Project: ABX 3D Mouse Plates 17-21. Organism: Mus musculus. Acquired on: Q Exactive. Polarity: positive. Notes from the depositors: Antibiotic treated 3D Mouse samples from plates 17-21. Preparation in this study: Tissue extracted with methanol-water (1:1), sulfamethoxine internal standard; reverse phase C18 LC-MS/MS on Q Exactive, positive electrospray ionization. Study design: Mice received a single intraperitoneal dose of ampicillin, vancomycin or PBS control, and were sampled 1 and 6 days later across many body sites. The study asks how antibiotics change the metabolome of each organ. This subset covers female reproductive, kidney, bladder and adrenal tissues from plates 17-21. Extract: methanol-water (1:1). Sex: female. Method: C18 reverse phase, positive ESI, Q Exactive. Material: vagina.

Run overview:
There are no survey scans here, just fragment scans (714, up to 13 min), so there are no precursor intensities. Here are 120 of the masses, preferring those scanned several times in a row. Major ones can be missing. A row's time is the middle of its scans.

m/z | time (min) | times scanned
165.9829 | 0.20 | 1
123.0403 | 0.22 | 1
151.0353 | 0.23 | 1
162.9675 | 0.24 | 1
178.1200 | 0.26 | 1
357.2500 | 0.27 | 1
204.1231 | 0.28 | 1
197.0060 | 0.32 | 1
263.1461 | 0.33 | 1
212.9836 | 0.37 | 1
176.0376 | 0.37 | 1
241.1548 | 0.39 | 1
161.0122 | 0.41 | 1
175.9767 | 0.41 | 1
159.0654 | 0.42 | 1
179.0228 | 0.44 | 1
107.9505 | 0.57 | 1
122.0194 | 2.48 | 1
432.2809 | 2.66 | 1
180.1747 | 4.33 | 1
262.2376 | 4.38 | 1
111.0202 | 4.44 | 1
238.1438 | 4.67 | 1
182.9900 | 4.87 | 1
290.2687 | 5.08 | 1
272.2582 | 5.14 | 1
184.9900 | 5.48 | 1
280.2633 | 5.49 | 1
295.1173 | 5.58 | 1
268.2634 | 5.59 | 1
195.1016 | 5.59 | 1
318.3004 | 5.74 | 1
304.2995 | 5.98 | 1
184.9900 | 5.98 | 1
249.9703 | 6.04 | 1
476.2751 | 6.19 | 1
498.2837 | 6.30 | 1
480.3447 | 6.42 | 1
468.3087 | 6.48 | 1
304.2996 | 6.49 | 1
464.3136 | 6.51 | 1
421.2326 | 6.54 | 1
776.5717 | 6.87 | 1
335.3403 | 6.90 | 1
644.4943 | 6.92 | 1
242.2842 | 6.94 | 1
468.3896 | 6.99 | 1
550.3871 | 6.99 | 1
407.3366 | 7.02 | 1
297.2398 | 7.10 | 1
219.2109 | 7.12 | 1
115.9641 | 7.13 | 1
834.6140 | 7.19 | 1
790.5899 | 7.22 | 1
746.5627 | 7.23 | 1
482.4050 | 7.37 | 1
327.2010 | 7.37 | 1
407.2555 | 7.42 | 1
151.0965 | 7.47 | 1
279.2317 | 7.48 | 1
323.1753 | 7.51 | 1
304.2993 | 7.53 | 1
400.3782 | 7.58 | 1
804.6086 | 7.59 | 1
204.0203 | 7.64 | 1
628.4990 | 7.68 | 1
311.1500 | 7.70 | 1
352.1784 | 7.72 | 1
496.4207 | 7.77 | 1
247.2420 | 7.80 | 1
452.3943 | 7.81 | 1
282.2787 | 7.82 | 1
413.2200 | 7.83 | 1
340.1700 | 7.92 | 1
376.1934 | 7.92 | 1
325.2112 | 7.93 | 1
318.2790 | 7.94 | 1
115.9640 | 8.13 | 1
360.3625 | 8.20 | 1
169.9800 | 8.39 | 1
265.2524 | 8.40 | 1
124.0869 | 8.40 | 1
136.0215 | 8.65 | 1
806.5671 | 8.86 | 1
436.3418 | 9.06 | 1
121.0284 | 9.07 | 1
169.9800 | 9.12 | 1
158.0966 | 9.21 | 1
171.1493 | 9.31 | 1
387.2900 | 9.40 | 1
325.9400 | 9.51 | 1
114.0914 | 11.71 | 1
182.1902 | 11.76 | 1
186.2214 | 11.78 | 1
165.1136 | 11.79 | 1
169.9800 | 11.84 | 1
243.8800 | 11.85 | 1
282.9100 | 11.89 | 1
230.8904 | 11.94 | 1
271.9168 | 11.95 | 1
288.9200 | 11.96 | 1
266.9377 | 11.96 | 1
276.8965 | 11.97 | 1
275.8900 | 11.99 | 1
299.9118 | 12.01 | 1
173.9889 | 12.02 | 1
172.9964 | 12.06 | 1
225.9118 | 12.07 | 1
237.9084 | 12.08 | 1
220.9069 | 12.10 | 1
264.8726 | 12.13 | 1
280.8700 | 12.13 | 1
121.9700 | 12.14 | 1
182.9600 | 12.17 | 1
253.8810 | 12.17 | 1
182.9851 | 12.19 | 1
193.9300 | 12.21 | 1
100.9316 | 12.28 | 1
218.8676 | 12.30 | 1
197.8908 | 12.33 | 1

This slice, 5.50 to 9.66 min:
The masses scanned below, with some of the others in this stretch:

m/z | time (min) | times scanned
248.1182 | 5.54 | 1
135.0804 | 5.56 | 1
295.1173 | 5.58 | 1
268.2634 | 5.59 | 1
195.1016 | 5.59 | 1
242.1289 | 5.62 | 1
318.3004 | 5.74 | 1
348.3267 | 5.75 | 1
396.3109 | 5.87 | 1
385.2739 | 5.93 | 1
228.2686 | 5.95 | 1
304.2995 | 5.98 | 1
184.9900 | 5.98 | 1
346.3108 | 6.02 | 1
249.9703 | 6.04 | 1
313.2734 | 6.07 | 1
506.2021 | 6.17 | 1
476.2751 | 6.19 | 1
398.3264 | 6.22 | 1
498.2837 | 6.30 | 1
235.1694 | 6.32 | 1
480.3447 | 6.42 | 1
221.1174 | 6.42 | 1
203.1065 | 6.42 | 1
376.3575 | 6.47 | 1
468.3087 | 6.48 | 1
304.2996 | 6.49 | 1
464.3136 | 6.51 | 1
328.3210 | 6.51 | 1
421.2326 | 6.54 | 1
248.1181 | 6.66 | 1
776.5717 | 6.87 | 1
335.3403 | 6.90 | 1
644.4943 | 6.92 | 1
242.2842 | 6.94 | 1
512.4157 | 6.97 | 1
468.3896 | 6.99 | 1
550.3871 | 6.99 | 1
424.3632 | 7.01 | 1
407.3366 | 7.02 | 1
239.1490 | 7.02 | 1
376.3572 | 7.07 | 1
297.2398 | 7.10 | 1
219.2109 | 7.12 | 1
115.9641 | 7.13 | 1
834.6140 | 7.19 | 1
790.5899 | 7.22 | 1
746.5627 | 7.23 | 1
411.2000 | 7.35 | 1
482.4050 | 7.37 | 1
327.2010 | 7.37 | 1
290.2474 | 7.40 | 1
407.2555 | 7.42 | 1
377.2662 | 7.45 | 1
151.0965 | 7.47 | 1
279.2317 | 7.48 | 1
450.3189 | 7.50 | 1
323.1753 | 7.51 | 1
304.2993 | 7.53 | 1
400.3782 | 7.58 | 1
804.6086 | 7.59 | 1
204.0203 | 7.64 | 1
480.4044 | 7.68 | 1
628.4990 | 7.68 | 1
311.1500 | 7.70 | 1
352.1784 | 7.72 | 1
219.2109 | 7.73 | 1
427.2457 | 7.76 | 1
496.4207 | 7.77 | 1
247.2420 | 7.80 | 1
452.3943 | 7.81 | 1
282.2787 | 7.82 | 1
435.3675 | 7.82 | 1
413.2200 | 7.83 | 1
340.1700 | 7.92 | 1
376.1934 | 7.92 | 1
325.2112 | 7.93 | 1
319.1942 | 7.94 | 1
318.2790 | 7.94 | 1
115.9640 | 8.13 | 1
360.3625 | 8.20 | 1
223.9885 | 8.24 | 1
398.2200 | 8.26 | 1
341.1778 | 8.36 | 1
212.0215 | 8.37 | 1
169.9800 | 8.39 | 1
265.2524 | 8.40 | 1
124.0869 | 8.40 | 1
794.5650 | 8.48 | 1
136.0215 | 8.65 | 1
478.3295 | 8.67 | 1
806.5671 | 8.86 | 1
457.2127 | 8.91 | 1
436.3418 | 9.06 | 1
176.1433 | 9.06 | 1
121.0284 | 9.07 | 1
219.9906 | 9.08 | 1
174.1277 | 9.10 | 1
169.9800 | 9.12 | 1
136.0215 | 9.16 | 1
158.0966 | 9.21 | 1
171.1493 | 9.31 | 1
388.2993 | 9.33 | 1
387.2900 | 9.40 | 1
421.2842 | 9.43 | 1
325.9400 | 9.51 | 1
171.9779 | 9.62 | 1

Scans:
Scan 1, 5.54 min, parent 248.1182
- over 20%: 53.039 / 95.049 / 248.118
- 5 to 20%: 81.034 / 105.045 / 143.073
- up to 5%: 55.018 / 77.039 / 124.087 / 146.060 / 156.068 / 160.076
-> [M+H]+ of C16H13N3, probably 4-phenyldiazenylnaphthalen-1-amine, Nc1ccc(N=Nc2ccccc2)c2ccccc12.
Fragment ions:
  53.039 C4H5+
  105.045 C6H5N2+ (piece *N=Nc1ccccc1)
  143.073 C10H9N+•
  248.118 C16H14N3+ precursor
Candidates for C16H13N3 [M+H]+, with the chance of each:
  4-phenyldiazenylnaphthalen-1-amine, Nc1ccc(N=Nc2ccccc2)c2ccccc12: 0.72
  something else: 0.28

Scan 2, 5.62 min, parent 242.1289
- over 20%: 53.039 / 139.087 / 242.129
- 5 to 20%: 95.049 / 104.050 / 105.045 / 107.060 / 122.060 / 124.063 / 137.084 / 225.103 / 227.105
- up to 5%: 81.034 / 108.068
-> Ion C14H16N3O+, likely [M+H]+ of C14H15N3O; structure open. Likely class: Benzene and substituted derivatives.
Fragment ions:
  53.039 C4H5+
  81.034 C5H5O+
  95.049 C6H7O+
  104.050 C7H6N+
  105.045 C6H5N2+
  107.060 C6H7N2+
  108.068 C6H8N2+•
  122.060 C7H8NO+
  124.063 C6H8N2O+•
  137.084 C8H11NO+•
  139.087 C7H11N2O+
  225.103 C14H13N2O+ loss of NH3
  227.105 C13H13N3O+•
  242.129 C14H16N3O+ precursor
Candidates for C14H15N3O [M+H]+, with the chance of each:
  2-methoxy-5-methyl-4-phenyldiazenylaniline, COc1cc(N=Nc2ccccc2)c(C)cc1N: 0.46
  5-methoxy-2-methyl-4-phenyldiazenylaniline, COc1cc(N)c(C)cc1N=Nc1ccccc1: 0.09
  5-methoxy-2-methyl-3-phenyldiazenylaniline, COc1cc(N)c(C)c(N=Nc2ccccc2)c1: 0.04
  something else: 0.41

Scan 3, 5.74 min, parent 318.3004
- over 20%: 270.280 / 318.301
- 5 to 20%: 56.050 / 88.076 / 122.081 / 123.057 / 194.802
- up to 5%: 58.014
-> The ion is C18H40NO3+.
Fragment ions:
  56.050 C3H6N+
  88.076 C4H10NO+
  122.081 C4H12NO3+
  270.280 C17H36NO+ loss of CH4O2
  318.301 C18H40NO3+ precursor
Candidates for C18H39NO3 [M+H]+, with the chance of each:
  N,N-bis(2-hydroxyethyl)tetradecan-1-amine oxide, CCCCCCCCCCCCCC[N+]([O-])(CCO)CCO: 0.27
  something else: 0.73

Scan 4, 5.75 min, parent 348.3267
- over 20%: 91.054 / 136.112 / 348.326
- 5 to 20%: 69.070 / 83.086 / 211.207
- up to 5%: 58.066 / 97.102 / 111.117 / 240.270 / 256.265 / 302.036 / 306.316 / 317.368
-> The ion is C23H42NO+. Likely class: Benzene and substituted derivatives.
Fragment ions:
  58.066 C3H8N+
  69.070 C5H9+
  83.086 C6H11+
  91.054 C7H7+
  97.102 C7H13+
  111.117 C8H15+
  136.112 C9H14N+
  306.316 C21H40N+ loss of C2H2O
  348.326 C23H42NO+ precursor

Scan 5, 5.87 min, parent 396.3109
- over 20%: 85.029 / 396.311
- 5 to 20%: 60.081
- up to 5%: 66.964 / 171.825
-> The ion is C23H42NO4+. Likely class: Fatty Acyls.
Fragment ions:
  60.081 C3H10N+
  85.029 C4H5O2+
  396.311 C23H42NO4+ precursor

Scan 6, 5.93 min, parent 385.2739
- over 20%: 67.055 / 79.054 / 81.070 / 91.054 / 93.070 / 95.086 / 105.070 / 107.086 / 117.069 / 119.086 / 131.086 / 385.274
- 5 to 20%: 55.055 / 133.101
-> The ion is C25H37O3+.
Fragment ions:
  55.055 C4H7+
  67.055 C5H7+
  79.054 C6H7+
  81.070 C6H9+
  91.054 C7H7+
  93.070 C7H9+
  95.086 C7H11+
  105.070 C8H9+
  107.086 C8H11+
  117.069 C9H9+
  119.086 C9H11+
  131.086 C10H11+
  133.101 C10H13+
  385.274 C25H37O3+ precursor

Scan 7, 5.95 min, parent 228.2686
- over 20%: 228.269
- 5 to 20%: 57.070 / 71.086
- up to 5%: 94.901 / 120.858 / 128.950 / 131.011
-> The ion is C15H34N+. Likely class: Organonitrogen compounds.
Fragment ions:
  57.070 C4H9+
  71.086 C5H11+
  228.269 C15H34N+ precursor

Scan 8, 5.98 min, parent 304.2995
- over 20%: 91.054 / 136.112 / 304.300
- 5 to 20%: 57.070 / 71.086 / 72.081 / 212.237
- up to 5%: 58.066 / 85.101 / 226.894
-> The ion is C21H38N+. Likely class: Benzene and substituted derivatives.
Fragment ions:
  57.070 C4H9+
  71.086 C5H11+
  72.081 C4H10N+
  85.101 C6H13+
  91.054 C7H7+
  136.112 C9H14N+
  212.237 C14H30N+ loss of C7H8
  304.300 C21H38N+ precursor

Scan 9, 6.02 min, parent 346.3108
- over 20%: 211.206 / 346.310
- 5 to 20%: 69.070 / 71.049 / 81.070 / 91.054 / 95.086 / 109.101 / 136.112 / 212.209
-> Ion C23H40NO+, likely [M]+ of C23H40NO; structure open. Likely class: Benzene and substituted derivatives.
Fragment ions:
  69.070 C5H9+
  71.049 C4H7O+
  81.070 C6H9+
  91.054 C7H7+
  95.086 C7H11+
  109.101 C8H13+
  136.112 C9H14N+
  211.206 C14H27O+
  346.310 C23H40NO+ precursor
Candidates for C23H40NO [M]+, with the chance of each:
  CCCCCCCCCCC(=O)CCC[N+](C)(C)Cc1ccccc1 (in silico): 0.17
  something else: 0.83

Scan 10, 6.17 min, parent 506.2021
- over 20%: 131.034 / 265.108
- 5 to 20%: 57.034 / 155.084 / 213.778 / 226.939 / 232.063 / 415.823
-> Ion C25H32NO10+, likely [M+NH4]+ of C25H28O10; structure open.
Fragment ions:
  57.034 C3H5O+
  131.034 C5H7O4+
  265.108 C14H17O5+
Candidates for C25H28O10 [M+NH4]+, with the chance of each:
  CC(C)(c1ccc(OCC(COC=O)OC=O)cc1)c1ccc(OCC(COC=O)OC=O)cc1 (in silico): 0.21
  something else: 0.79

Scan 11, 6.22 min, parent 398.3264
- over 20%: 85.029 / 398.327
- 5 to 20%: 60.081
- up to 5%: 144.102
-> The ion is C23H44NO4+. Likely class: Fatty Acyls.
Fragment ions:
  60.081 C3H10N+
  85.029 C4H5O2+
  144.102 C7H14NO2+
  398.327 C23H44NO4+ precursor

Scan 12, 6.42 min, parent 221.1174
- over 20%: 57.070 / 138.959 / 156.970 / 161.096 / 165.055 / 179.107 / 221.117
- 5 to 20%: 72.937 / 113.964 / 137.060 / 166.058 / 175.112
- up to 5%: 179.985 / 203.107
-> The ion is C13H17O3+.
Fragment ions:
  57.070 C4H9+
  137.060 C8H9O2+ loss of C5H8O
  161.096 C11H13O+ loss of C2H4O2
  165.055 C9H9O3+ loss of C4H8
  175.112 C12H15O+ loss of CH2O2
  179.107 C11H15O2+ loss of C2H2O
  221.117 C13H17O3+ precursor
Candidates for C13H16O3 [M+H]+, with the chance of each:
  1-(5-Acetyl-2-hydroxyphenyl)-3-methylbutan-1-one, CC(=O)c1ccc(O)c(C(=O)CC(C)C)c1: 0.12
  something else: 0.88

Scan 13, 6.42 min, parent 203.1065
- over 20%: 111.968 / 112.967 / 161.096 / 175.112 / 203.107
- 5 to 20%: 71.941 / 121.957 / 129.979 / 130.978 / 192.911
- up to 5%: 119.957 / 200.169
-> Best ion formula, uncertain: C13H15O2+.
Fragment ions:
  161.096 C11H13O+ loss of C2H2O
  175.112 C12H15O+ loss of CO
  203.107 C13H15O2+ precursor

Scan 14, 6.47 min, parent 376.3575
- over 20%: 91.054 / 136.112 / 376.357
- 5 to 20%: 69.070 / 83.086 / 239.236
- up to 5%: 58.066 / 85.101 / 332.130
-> The ion is C25H46NO+.
Fragment ions:
  58.066 C3H8N+
  69.070 C5H9+
  83.086 C6H11+
  85.101 C6H13+
  91.054 C7H7+
  136.112 C9H14N+
  239.236 C16H31O+
  376.357 C25H46NO+ precursor

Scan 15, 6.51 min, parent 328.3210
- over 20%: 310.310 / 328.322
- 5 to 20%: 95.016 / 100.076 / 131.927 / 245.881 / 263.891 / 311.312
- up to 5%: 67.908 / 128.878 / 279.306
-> Tentatively 12-hydroxy-N,N-dimethyloctadecanamide, CCCCCCC(O)CCCCCCCCCCC(=O)N(C)C or a related isomer (C20H41NO2, [M+H]+).
Fragment ions:
  100.076 C5H10NO+
  310.310 C20H40NO+ loss of H2O
  328.322 C20H42NO2+ precursor
Candidates for C20H41NO2 [M+H]+, with the chance of each:
  12-hydroxy-N,N-dimethyloctadecanamide, CCCCCCC(O)CCCCCCCCCCC(=O)N(C)C: 0.42
  something else: 0.58

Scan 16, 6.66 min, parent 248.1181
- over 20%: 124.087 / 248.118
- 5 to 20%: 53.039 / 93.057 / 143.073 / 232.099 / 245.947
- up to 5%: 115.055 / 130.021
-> The ion is C16H14N3+. Likely class: Naphthalenes.
Fragment ions:
  53.039 C4H5+
  93.057 C6H7N+•
  115.055 C9H7+
  143.073 C10H9N+•
  232.099 C16H12N2+•
  248.118 C16H14N3+ precursor

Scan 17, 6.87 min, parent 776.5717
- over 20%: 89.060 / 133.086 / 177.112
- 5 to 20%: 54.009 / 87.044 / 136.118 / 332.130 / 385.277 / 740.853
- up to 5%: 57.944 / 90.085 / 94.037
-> Best ion formula, uncertain: C38H82NO14+. Likely class: Organooxygen compounds.
Fragment ions:
  87.044 C4H7O2+
  89.060 C4H9O2+
  133.086 C6H13O3+
  177.112 C8H17O4+
Candidates for C38H78O14 [M+NH4]+, with the chance of each:
  CCCCCCCCCCCCOCCOCCOCCOCCOCCOCCOCCOCCOCCOCCOCCOCCOCCO: 0.42
  something else: 0.58

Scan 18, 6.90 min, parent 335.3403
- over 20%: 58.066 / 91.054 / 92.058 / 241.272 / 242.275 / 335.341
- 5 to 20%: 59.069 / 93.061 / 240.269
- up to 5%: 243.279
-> Small ions: 91.054 C7H7+, 58.066 C3H8N+.

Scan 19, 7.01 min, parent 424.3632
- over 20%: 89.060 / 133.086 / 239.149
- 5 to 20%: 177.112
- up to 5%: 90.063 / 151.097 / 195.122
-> Likely Laureth-5, CCCCCCCCCCCCOCCOCCOCCOCCOCCO or a close isomer (C22H46O6, [M+NH4]+). Likely class: Organooxygen compounds.
Fragment ions:
  151.097 C6H15O4+
  239.149 C10H23O6+
Candidates for C22H46O6 [M+NH4]+, with the chance of each:
  Laureth-5, CCCCCCCCCCCCOCCOCCOCCOCCOCCO: 0.49
  CCCCCCCCCCC(C)OCCOCCOCCOCCOCCO: 0.17
  CCCCCCCCCC(CC)OCCOCCOCCOCCOCCO: 0.09
  CCCCCCCC(CCCC)OCCOCCOCCOCCOCCO: 0.04
  something else: 0.21

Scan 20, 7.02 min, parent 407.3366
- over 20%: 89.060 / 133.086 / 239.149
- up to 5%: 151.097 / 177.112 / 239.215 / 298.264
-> Elutes with scan 19, and together they fit one molecule, C22H46O6, as [M+NH4]+ there and [M+H]+ here. Tentative: Laureth-5 (C22H46O6, [M+H]+), CCCCCCCCCCCCOCCOCCOCCOCCOCCO, or a close isomer. The spectrum does not place double bonds or branches. Compound class: Organooxygen compounds.
Fragment ions:
  151.097 C6H15O4+
  239.149 C10H23O6+

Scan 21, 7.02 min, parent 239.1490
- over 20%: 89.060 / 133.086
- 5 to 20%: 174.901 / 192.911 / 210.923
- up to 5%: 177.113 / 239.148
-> The ion is C10H23O6+. Likely class: Organooxygen compounds. Possibly formed in the source.
Fragment ions:
  89.060 C4H9O2+
  133.086 C6H13O3+
  239.148 C10H23O6+ precursor

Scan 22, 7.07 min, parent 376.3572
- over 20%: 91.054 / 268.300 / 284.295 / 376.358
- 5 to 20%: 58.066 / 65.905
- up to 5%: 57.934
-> Ion C25H46NO+, likely [M]+ of C25H46NO; structure open. Likely class: Benzene and substituted derivatives.
Fragment ions:
  58.066 C3H8N+
  91.054 C7H7+
  268.300 C18H38N+
  284.295 C18H38NO+ loss of C7H8
  376.358 C25H46NO+ precursor
Candidates for C25H46NO [M]+, with the chance of each:
  benzyl-(2-hydroxyhexadecyl)-dimethylazanium, CCCCCCCCCCCCCCC(O)C[N+](C)(C)Cc1ccccc1: 0.46
  something else: 0.54

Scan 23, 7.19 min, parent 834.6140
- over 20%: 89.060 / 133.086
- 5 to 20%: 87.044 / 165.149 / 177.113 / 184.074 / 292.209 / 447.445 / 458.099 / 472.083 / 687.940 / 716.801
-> Tentatively CCCCCCCCCCCCCOCCOCCOCCOCCOCCOCCOCCOCCOCCOCCOCCOCCOCCOCCO or a related isomer (C41H84O15, [M+NH4]+).
Fragment ions:
  87.044 C4H7O2+
  89.060 C4H9O2+
  133.086 C6H13O3+

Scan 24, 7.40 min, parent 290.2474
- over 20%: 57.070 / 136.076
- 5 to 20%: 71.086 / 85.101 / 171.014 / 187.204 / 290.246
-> Ion C19H32NO+, likely [M+H]+ of C19H31NO; structure open.
Fragment ions:
  57.070 C4H9+
  71.086 C5H11+
  85.101 C6H13+
  136.076 C8H10NO+
  290.246 C19H32NO+ precursor

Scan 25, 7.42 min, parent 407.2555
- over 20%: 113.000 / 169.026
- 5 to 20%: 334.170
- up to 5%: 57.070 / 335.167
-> Ion C20H40O6P+, likely [M+H]+ of C20H39O6P; structure open.
Fragment ions:
  113.000 CH6O4P+
  169.026 C4H10O5P+
Candidates, with the chance of each:
  CCCCCCCCCCCCCCCC(=O)OCC1COP(=O)(OC)O1 as [M+H]+ (in silico): 0.16
  CCCCCCCCCCCCCCCC(=O)OCC(O)COP(=O)(O)OC as [M+H-H2O]+: 0.09
  something else: 0.75

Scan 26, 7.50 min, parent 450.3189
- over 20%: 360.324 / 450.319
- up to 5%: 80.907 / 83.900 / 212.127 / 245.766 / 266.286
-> Best ion formula, uncertain: C24H45NNaO5+.
Fragment ions:
  212.127 C11H18NO3+
  360.324 C22H43NNaO+ loss of C2H2O4
  450.319 C24H45NNaO5+ precursor

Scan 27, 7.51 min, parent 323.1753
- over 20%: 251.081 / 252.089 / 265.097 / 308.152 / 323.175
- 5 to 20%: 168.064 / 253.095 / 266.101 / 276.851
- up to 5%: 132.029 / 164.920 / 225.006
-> Tentatively 1-(methylamino)-4-(pentylamino)anthracene-9,10-dione, CCCCCNc1ccc(NC)c2c1C(=O)c1ccccc1C2=O or a related isomer (C20H22N2O2, [M+H]+). Likely class: Anthracenes.
Fragment ions:
  251.081 C15H11N2O2+ loss of C5H12
  252.089 C15H12N2O2+•
  265.097 C16H13N2O2+ loss of C4H10
  308.152 C19H20N2O2+•
  323.175 C20H23N2O2+ precursor
Candidates for C20H22N2O2 [M+H]+, with the chance of each:
  1-(methylamino)-4-(pentylamino)anthracene-9,10-dione, CCCCCNc1ccc(NC)c2c1C(=O)c1ccccc1C2=O: 0.13
  something else: 0.87

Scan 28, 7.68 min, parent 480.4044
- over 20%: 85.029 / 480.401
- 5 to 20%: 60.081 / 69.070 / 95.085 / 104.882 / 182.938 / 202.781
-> Formula candidates: C29H54NO4+ 0.87. Assuming C29H54NO4+: fragment formulas: 95.085 C7H11+, 85.029 C4H5O2+, 69.070 C5H9+, 60.081 C3H10N+.

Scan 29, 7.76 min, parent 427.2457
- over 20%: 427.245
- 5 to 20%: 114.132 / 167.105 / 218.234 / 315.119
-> The ion is C24H36NaO5+.

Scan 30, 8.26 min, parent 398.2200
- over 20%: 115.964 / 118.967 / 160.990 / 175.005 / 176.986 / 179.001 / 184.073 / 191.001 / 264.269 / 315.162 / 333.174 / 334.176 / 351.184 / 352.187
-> Formula candidates: C17H36NO7S+ 0.08.

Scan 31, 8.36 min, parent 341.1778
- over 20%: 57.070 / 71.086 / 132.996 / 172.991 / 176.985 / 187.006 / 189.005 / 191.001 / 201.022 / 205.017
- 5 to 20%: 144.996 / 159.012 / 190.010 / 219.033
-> Small ions: 71.086 C5H11+, 57.070 C4H9+.

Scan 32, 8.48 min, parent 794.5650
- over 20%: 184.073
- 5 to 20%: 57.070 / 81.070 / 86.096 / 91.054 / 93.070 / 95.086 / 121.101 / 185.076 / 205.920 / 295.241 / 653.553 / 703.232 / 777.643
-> Small ions: 121.101 C9H13+, 95.086 C7H11+, 93.070 C7H9+, 91.054 C7H7+, 86.096 C5H12N+, 81.070 C6H9+, 57.070 C4H9+.

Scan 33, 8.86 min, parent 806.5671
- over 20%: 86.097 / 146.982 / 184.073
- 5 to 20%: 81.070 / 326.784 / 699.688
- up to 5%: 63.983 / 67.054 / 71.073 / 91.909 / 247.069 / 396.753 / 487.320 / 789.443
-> Best ion formula, uncertain: C44H82NNaO8P+. Likely class: Glycerophospholipids.
Fragment ions:
  67.054 C5H7+
  81.070 C6H9+
  86.097 C5H12N+
  146.982 C2H5NaO4P+
  487.320 C26H48O6P+

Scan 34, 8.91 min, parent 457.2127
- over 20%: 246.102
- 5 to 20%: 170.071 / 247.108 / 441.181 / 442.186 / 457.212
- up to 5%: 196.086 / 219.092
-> [M+H]+ of C29H24N6; best candidate, uncertain: Sudan Black B, CC1(C)Nc2cccc3c(N=Nc4ccc(N=Nc5ccccc5)c5ccccc45)ccc(c23)N1.
Fragment ions:
  170.071 C10H8N3+
  196.086 C12H10N3+
  219.092 C15H11N2+
  246.102 C16H12N3+
  441.181 C28H21N6+ loss of CH4
  457.212 C29H25N6+ precursor
Candidates for C29H24N6 [M+H]+, with the chance of each:
  Sudan Black B, CC1(C)Nc2cccc3c(N=Nc4ccc(N=Nc5ccccc5)c5ccccc45)ccc(c23)N1: 0.68
  CC1(C)Nc2cccc3ccc(N=Nc4ccc(N=Nc5ccccc5)c5ccccc45)c(c23)N1: 0.08
  something else: 0.24

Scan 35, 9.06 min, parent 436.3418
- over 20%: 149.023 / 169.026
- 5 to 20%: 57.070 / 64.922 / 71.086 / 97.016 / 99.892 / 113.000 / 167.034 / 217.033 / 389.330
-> Ion C26H46NO4+, likely [M+NH4]+ of C26H42O4; structure open. Likely class: Benzene and substituted derivatives.
Fragment ions:
  57.070 C4H9+
  71.086 C5H11+
  149.023 C8H5O3+
  167.034 C8H7O4+
Candidates for C26H42O4 [M+NH4]+, with the chance of each:
  Dinonyl phthalate, CCCCCCCCCOC(=O)c1ccccc1C(=O)OCCCCCCCCC: 0.11
  Octyl decyl phthalate, CCCCCCCCCCOC(=O)c1ccccc1C(=O)OCCCCCCCC: 0.05
  1-O-heptyl 2-O-undecyl benzene-1,2-dicarboxylate, CCCCCCCCCCCOC(=O)c1ccccc1C(=O)OCCCCCCC: 0.04
  bis(2-ethylheptyl) benzene-1,2-dicarboxylate, CCCCCC(CC)COC(=O)c1ccccc1C(=O)OCC(CC)CCCCC: 0.03
  something else: 0.77

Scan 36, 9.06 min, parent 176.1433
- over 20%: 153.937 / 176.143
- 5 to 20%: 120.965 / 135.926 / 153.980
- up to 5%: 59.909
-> Best ion formula, uncertain: C12H18N+.

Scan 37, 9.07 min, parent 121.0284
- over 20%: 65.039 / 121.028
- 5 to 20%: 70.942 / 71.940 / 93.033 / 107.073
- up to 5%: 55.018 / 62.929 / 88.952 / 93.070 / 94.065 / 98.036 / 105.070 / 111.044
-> [M+H-H2O]+ of C7H6O3, probably Salicylic acid, O=C(O)c1ccccc1O.

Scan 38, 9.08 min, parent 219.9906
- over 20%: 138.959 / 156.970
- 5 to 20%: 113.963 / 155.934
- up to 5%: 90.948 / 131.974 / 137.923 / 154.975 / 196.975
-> Reads as inorganic or metal-containing ion.

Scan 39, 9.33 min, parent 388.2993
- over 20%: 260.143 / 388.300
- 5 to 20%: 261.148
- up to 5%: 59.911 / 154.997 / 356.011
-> Best ion formula, uncertain: C28H38N+.
Fragment ions:
  260.143 C19H18N+
  388.300 C28H38N+ precursor
Candidates for C28H37N [M+H]+, with the chance of each:
  CCCCCCCC(C)C1c2c(ccc3c2CCC3)Nc2ccc3c(c21)CCC3: 0.11
  something else: 0.89

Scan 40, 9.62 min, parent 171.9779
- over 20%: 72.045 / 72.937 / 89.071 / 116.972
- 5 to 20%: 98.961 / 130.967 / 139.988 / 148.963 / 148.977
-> Unknown.

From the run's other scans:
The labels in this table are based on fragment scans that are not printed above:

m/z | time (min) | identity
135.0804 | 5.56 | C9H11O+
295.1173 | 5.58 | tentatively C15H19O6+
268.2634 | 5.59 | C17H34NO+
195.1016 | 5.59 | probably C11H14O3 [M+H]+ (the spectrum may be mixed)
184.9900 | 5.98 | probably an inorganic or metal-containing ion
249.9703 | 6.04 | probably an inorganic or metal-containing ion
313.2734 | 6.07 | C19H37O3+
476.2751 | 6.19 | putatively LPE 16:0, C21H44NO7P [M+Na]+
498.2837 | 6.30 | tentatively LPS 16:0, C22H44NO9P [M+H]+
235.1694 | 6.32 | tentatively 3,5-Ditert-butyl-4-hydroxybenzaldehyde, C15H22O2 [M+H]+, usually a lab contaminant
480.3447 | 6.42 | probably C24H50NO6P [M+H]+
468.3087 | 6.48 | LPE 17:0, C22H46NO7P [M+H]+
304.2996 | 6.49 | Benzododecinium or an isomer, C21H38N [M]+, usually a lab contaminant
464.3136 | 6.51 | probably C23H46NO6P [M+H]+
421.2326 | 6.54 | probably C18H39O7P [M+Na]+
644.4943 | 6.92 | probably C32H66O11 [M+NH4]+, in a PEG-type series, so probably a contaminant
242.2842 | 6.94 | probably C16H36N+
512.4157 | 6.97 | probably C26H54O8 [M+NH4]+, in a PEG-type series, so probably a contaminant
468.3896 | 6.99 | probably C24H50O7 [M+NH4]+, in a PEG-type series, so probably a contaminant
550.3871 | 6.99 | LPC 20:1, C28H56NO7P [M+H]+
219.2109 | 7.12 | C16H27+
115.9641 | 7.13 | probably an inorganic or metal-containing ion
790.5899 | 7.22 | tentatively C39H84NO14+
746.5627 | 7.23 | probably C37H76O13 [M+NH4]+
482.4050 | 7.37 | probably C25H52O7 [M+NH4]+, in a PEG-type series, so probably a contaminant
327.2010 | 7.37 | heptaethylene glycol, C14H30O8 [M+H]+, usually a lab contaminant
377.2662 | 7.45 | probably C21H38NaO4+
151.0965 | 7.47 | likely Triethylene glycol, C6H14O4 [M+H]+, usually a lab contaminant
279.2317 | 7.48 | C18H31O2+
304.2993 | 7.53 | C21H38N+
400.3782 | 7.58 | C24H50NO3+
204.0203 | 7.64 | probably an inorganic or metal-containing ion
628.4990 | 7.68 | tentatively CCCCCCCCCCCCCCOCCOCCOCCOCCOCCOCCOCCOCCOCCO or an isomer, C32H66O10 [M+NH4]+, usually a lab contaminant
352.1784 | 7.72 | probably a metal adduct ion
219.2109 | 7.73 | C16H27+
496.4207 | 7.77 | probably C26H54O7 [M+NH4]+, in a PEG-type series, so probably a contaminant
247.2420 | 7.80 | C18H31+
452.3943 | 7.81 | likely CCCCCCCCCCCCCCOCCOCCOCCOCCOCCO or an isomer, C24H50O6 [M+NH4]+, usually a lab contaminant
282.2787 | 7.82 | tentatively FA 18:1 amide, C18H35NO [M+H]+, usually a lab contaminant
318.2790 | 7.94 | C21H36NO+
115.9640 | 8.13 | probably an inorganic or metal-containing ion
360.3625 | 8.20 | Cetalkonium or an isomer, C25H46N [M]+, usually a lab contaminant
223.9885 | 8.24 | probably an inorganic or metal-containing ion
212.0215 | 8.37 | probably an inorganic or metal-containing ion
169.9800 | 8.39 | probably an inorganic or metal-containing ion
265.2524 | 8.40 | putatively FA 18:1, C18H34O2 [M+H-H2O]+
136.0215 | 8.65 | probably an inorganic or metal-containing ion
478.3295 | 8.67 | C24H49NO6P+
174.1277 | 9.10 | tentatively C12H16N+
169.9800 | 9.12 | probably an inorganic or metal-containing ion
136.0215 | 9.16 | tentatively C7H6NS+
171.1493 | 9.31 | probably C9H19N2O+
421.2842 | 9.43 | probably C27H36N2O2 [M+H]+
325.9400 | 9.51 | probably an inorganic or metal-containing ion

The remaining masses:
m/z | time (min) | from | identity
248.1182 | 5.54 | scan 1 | likely 4-phenyldiazenylnaphthalen-1-amine, C16H13N3 [M+H]+
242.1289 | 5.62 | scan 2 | probably C14H15N3O [M+H]+
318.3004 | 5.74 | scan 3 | C18H40NO3+
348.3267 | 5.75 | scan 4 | C23H42NO+
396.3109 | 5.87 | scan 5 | C23H42NO4+
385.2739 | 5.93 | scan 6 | C25H37O3+
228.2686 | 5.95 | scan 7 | C15H34N+
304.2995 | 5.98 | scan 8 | C21H38N+
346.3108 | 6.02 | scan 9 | probably C23H40NO [M]+
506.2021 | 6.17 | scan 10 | probably C25H28O10 [M+NH4]+
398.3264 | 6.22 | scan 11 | C23H44NO4+
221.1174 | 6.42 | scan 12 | C13H17O3+
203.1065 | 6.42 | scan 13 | tentatively C13H15O2+
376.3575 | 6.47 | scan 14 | C25H46NO+
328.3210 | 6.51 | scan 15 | tentatively 12-hydroxy-N,N-dimethyloctadecanamide or an isomer, C20H41NO2 [M+H]+
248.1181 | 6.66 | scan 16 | C16H14N3+
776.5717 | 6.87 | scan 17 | tentatively C38H82NO14+, in a PEG-type series, so probably a contaminant
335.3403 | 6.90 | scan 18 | not assigned
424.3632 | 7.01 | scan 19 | likely Laureth-5 or an isomer, C22H46O6 [M+NH4]+, usually a lab contaminant
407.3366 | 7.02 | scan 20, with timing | probably [M+H]+ of the molecule that gives 424.3632 (likely Laureth-5 or an isomer), usually a lab contaminant
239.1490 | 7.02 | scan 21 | C10H23O6+
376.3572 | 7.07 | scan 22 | probably C25H46NO [M]+
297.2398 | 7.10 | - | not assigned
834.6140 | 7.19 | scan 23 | tentatively CCCCCCCCCCCCCOCCOCCOCCOCCOCCOCCOCCOCCOCCOCCOCCOCCOCCOCCO or an isomer, C41H84O15 [M+NH4]+, usually a lab contaminant
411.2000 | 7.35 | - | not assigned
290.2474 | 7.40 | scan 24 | probably C19H31NO [M+H]+
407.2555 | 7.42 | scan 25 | probably C20H39O6P [M+H]+
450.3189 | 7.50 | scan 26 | tentatively C24H45NNaO5+
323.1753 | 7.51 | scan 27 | tentatively 1-(methylamino)-4-(pentylamino)anthracene-9,10-dione or an isomer, C20H22N2O2 [M+H]+
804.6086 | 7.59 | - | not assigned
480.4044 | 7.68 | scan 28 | not assigned
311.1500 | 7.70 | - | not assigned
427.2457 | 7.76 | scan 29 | probably C24H36NaO5+
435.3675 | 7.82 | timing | probably [M+H]+ of the molecule that gives 452.3943 (likely CCCCCCCCCCCCCCOCCOCCOCCOCCOCCO or an isomer), usually a lab contaminant
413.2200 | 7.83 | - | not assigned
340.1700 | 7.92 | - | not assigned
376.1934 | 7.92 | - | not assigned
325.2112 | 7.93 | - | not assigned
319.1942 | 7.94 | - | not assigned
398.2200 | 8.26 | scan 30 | not assigned
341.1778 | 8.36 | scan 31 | not assigned
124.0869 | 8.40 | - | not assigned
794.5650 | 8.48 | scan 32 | not assigned
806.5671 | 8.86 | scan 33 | tentatively C44H82NNaO8P+
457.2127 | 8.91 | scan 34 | tentatively Sudan Black B, C29H24N6 [M+H]+, usually a lab contaminant
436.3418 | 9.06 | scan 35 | probably C26H42O4 [M+NH4]+
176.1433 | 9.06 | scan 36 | tentatively C12H18N+
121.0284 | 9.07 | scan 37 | likely Salicylic acid, C7H6O3 [M+H-H2O]+
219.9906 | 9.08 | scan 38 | probably an inorganic or metal-containing ion
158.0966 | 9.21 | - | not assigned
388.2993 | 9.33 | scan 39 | tentatively C28H38N+
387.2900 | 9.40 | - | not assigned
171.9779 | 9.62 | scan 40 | not assigned

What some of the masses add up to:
- At 7.01 min, 2 masses probably come from one molecule, likely Laureth-5 or an isomer (C22H46O6), usually a lab contaminant: 424.3632 [M+NH4]+ and 407.3366 [M+H]+.
- At 7.81 min, 2 masses probably come from one molecule, likely CCCCCCCCCCCCCCOCCOCCOCCOCCOCCO or an isomer (C24H50O6), usually a lab contaminant: 452.3943 [M+NH4]+ and 435.3675 [M+H]+.